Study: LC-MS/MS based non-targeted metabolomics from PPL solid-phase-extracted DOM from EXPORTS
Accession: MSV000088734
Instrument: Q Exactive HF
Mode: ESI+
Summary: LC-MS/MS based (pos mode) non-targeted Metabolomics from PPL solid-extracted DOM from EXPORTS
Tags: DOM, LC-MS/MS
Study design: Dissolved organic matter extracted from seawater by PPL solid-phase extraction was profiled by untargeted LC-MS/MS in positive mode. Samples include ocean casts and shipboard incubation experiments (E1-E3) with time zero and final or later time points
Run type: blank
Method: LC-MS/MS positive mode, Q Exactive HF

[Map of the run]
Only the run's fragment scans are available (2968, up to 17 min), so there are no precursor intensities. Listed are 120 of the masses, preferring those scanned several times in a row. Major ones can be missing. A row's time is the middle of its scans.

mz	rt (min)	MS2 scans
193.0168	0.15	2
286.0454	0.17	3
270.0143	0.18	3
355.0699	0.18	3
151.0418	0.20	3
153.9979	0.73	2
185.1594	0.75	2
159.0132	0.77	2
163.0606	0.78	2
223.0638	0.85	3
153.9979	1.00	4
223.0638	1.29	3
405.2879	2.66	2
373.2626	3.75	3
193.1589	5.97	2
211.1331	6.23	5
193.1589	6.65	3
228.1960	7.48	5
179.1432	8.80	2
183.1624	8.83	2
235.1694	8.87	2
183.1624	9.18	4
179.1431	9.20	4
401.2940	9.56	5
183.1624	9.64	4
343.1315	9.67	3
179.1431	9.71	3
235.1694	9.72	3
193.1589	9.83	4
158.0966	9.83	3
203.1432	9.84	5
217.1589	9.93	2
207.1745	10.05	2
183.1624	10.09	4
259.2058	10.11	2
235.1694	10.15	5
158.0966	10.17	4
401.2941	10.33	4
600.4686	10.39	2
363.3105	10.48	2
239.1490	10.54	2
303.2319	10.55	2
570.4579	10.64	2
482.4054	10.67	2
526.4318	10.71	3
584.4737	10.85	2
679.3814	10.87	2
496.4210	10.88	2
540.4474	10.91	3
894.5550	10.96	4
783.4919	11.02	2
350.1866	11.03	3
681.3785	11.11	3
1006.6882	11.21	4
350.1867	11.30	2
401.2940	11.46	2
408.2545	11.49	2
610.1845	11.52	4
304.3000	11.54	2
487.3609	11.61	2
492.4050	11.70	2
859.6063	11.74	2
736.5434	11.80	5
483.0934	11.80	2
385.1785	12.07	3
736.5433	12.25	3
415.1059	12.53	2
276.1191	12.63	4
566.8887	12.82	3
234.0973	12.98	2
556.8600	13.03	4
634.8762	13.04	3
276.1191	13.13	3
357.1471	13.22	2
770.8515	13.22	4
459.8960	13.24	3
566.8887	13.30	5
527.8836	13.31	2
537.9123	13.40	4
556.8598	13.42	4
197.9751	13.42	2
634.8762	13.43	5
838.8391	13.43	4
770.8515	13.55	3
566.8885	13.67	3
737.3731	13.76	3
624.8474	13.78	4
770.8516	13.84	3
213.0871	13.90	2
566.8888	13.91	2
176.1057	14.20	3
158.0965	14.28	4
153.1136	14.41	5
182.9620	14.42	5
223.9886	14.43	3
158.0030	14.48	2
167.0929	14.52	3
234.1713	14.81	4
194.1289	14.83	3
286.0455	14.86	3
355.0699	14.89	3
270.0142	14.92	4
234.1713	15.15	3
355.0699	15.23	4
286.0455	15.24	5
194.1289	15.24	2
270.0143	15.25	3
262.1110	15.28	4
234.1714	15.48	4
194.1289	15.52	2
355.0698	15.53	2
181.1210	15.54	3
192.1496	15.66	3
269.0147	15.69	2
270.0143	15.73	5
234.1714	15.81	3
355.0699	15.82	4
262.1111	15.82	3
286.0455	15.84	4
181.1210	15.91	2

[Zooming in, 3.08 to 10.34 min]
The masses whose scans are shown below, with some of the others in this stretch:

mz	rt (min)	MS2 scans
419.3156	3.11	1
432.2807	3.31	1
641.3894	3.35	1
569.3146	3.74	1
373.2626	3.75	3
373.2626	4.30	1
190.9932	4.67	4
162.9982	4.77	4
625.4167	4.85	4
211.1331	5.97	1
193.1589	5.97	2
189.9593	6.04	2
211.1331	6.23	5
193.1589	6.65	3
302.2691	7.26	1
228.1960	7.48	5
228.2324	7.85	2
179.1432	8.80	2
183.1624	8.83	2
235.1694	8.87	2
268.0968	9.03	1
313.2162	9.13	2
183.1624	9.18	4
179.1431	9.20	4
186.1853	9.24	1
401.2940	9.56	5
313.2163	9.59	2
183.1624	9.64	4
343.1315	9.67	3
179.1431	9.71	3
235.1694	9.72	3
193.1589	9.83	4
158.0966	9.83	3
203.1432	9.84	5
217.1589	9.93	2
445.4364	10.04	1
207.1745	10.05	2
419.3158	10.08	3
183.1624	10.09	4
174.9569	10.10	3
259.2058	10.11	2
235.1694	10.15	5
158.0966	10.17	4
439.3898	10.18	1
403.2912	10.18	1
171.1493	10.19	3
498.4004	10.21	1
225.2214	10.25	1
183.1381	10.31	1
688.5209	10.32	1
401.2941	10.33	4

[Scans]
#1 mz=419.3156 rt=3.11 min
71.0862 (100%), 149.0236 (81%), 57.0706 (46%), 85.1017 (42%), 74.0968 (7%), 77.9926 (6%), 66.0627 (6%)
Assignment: Likely formula C26H42O4 ([M+H]+, ion C26H43O4+). Class: Benzene and substituted derivatives.
Peaks:
  57.0706 C4H9+
  71.0862 C5H11+
  85.1017 C6H13+
  149.0236 C8H5O3+

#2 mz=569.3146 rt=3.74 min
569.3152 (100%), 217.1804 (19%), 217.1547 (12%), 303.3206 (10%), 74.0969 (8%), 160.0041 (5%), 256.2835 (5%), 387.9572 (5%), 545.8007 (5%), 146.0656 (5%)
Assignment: The ion is C24H50NaO13+. This ion alone may not settle the call.

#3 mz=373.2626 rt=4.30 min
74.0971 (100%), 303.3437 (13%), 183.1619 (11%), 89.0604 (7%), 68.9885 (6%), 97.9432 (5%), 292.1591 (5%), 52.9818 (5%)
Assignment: Small ions: 89.0604 C4H9O2+, 74.0971 C4H12N+.

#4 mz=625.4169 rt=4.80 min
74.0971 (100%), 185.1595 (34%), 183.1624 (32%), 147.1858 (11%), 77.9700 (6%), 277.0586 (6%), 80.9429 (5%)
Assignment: Ion formula probably C32H57N4O8+. This ion alone may not settle the call.
Peaks:
  74.0971 C4H12N+

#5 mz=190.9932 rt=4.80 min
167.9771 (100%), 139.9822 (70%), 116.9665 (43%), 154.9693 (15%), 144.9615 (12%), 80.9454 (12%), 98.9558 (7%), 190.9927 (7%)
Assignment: Reads as inorganic or metal-containing ion.

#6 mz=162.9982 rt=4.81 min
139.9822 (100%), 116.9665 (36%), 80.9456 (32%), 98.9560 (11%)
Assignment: Reads as inorganic or metal-containing ion.

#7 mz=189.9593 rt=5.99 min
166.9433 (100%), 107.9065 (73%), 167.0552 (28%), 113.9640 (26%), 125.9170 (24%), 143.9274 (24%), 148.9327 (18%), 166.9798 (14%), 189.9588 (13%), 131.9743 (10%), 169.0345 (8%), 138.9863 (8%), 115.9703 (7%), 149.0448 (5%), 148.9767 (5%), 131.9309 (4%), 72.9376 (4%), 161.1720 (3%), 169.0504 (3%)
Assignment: Reads as inorganic or metal-containing ion.

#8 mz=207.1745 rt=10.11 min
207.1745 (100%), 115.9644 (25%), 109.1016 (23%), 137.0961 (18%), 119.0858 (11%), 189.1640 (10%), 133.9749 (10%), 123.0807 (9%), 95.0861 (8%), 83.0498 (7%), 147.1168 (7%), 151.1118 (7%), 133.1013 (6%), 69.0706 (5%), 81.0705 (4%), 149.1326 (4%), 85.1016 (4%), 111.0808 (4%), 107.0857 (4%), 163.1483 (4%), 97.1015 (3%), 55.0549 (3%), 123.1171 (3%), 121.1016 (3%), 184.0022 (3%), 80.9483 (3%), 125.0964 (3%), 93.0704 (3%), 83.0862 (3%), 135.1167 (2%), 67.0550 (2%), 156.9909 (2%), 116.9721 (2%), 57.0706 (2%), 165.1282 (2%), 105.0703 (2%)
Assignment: Likely formula C14H22O ([M+H]+, ion C14H23O+).
Peaks:
  55.0549 C4H7+
  57.0706 C4H9+
  67.0550 C5H7+
  69.0706 C5H9+
  81.0705 C6H9+
  83.0498 C5H7O+
  83.0862 C6H11+
  85.1016 C6H13+
  93.0704 C7H9+
  95.0861 C7H11+
  97.1015 C7H13+
  105.0703 C8H9+
  107.0857 C8H11+
  109.1016 C8H13+ (loss of C6H10O)
  111.0808 C7H11O+ (loss of C7H12)
  119.0858 C9H11+ (loss of C5H12O)
  121.1016 C9H13+ (loss of C5H10O)
  123.0807 C8H11O+ (loss of C6H12)
  123.1171 C9H15+ (loss of C5H8O)
  125.0964 C8H13O+ (loss of C6H10)
  133.1013 C10H13+ (loss of C4H10O)
  135.1167 C10H15+ (loss of C4H8O)
  137.0961 C9H13O+ (loss of C5H10)
  147.1168 C11H15+ (loss of C3H8O)
  149.1326 C11H17+ (loss of C3H6O)
  151.1118 C10H15O+ (loss of C4H8)
  163.1483 C12H19+ (loss of C2H4O)
  165.1282 C11H17O+ (loss of C3H6)
  189.1640 C14H21+ (loss of H2O)
  207.1745 precursor

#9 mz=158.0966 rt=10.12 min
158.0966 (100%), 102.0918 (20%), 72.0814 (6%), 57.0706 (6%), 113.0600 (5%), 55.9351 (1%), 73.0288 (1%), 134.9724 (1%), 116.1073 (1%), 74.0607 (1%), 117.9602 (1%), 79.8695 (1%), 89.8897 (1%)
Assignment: Unknown.

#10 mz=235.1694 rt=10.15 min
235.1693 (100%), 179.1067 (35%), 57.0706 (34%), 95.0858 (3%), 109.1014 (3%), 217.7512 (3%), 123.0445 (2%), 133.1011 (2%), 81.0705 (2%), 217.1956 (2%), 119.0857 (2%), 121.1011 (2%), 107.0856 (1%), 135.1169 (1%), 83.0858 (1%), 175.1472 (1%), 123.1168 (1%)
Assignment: Likely 3,5-Ditert-butyl-4-hydroxybenzaldehyde, CC(C)(C)c1cc(C=O)cc(C(C)(C)C)c1O (C15H22O2, [M+H]+).
Possible structures for C15H22O2 [M+H]+ (probability):
  85% 3,5-Ditert-butyl-4-hydroxybenzaldehyde, CC(C)(C)c1cc(C=O)cc(C(C)(C)C)c1O
  6% 3,5-Di-tert-butylsalicylaldehyde, CC(C)(C)c1cc(C=O)c(O)c(C(C)(C)C)c1
  9% none of these
Peaks:
  57.0706 C4H9+
  81.0705 C6H9+
  95.0858 C7H11+
  107.0856 C8H11+
  109.1014 C8H13+
  119.0857 C9H11+
  121.1011 C9H13+
  123.0445 C7H7O2+
  133.1011 C10H13+
  179.1067 C11H15O2+ (loss of C4H8)
  235.1693 precursor

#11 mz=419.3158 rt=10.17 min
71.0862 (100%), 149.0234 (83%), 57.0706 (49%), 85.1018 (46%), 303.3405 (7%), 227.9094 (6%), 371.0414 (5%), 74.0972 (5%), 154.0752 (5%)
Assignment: Likely formula C26H42O4 ([M+H]+, ion C26H43O4+).
Peaks:
  57.0706 C4H9+
  71.0862 C5H11+
  85.1018 C6H13+
  149.0234 C8H5O3+

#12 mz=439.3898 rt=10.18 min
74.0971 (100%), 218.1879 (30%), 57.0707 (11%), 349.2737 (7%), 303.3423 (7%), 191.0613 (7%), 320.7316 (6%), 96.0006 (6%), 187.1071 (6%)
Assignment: Ion formula probably C26H51N2O3+. This scan alone may not settle the call.
Peaks:
  57.0707 C4H9+
  74.0971 C4H12N+

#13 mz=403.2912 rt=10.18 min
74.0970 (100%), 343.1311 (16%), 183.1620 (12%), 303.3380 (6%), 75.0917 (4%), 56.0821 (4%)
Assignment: Small ions: 74.0970 C4H12N+. Formula candidates: C19H39N4O5+, score 0.18.

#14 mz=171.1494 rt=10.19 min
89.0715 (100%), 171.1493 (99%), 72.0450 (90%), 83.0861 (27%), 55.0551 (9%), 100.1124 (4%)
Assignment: Likely formula C9H18N2O ([M+H]+, ion C9H19N2O+).
Possible structures for C9H18N2O [M+H]+ (probability):
  14% 3-Cyclohexyl-1,1-dimethylurea, CN(C)C(=O)NC1CCCCC1
  86% none of these
Peaks:
  55.0551 C4H7+
  72.0450 C3H6NO+ (loss of C6H13N)
  83.0861 C6H11+ (loss of C3H8N2O)
  89.0715 C3H9N2O+ (loss of C6H10)
  100.1124 C6H14N+ (loss of C3H5NO)
  171.1493 precursor

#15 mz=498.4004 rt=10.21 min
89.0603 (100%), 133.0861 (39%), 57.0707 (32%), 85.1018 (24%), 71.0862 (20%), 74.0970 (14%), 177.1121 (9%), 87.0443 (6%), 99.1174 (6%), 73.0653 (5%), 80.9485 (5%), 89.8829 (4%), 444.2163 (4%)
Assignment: [M+NH4]+ of C25H52O8; a weak lead is CCCCCCCCCCCOCCOCCOCCOCCOCCOCCOCCO or something close to it. Class: Organooxygen compounds.
Peaks:
  57.0707 C4H9+
  71.0862 C5H11+
  73.0653 C4H9O+
  85.1018 C6H13+
  87.0443 C4H7O2+
  89.0603 C4H9O2+
  99.1174 C7H15+
  133.0861 C6H13O3+
  177.1121 C8H17O4+

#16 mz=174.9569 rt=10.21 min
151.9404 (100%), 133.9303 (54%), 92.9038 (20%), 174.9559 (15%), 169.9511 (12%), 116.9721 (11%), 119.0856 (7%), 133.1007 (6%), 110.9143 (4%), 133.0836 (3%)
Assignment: Reads as inorganic or metal-containing ion.

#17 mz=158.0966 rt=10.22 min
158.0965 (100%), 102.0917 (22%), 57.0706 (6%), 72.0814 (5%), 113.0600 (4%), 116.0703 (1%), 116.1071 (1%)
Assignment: Unknown.

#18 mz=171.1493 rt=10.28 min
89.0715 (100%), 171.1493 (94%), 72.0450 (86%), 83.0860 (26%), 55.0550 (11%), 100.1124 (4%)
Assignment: Likely formula C9H18N2O ([M+H]+, ion C9H19N2O+).
Possible structures for C9H18N2O [M+H]+ (probability):
  14% 3-Cyclohexyl-1,1-dimethylurea, CN(C)C(=O)NC1CCCCC1
  86% none of these
Peaks:
  55.0550 C4H7+
  72.0450 C3H6NO+ (loss of C6H13N)
  83.0860 C6H11+ (loss of C3H8N2O)
  89.0715 C3H9N2O+ (loss of C6H10)
  100.1124 C6H14N+ (loss of C3H5NO)
  171.1493 precursor

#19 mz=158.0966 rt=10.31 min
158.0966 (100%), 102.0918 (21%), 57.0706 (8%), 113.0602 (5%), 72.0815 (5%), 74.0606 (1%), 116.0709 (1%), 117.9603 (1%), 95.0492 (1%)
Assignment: No confident match or formula.

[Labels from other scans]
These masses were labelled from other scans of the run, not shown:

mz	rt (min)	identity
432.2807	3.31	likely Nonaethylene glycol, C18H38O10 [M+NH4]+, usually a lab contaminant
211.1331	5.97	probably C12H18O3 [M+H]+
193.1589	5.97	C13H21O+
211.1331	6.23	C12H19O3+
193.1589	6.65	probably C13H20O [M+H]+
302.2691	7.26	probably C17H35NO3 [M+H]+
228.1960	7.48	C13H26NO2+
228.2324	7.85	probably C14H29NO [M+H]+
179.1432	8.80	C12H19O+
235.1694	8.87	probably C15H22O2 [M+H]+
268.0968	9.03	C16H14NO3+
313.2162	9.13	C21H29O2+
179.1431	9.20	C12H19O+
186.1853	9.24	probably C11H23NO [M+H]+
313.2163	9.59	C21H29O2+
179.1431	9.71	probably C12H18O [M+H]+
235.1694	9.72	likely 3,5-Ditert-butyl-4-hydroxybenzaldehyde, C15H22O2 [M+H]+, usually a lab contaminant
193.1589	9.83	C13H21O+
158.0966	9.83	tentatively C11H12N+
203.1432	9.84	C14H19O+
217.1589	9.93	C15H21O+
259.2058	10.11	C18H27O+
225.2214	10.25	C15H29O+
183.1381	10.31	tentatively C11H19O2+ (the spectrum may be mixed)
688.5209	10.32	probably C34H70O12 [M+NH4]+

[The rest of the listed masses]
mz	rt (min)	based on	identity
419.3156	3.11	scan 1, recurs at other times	probably C26H42O4 [M+H]+ (perhaps background, or a peak's tail)
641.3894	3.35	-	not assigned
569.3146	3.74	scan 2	probably C24H50NaO13+
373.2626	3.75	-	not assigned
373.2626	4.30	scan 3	not assigned
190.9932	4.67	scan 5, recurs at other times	probably an inorganic or metal-containing ion (perhaps background, or a peak's tail)
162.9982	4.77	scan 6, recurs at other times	probably an inorganic or metal-containing ion (perhaps background, or a peak's tail)
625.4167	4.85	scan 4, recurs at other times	tentatively C32H57N4O8+ (perhaps background, or a peak's tail)
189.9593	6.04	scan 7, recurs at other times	probably an inorganic or metal-containing ion (perhaps background, or a peak's tail)
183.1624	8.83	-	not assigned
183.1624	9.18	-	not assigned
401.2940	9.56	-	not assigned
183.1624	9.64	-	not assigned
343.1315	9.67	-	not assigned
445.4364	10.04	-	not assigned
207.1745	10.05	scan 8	probably C14H22O [M+H]+
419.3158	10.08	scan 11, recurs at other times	probably C26H42O4 [M+H]+ (perhaps background, or a peak's tail)
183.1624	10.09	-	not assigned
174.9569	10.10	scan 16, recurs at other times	probably an inorganic or metal-containing ion (perhaps background, or a peak's tail)
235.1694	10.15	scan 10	likely 3,5-Ditert-butyl-4-hydroxybenzaldehyde, C15H22O2 [M+H]+, usually a lab contaminant
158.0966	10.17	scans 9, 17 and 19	not assigned
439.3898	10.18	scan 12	tentatively C26H51N2O3+
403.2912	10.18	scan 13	not assigned
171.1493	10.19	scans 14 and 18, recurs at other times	probably C9H18N2O [M+H]+ (perhaps background, or a peak's tail)
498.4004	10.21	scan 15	tentatively CCCCCCCCCCCOCCOCCOCCOCCOCCOCCOCCO or an isomer, C25H52O8 [M+NH4]+, usually a lab contaminant
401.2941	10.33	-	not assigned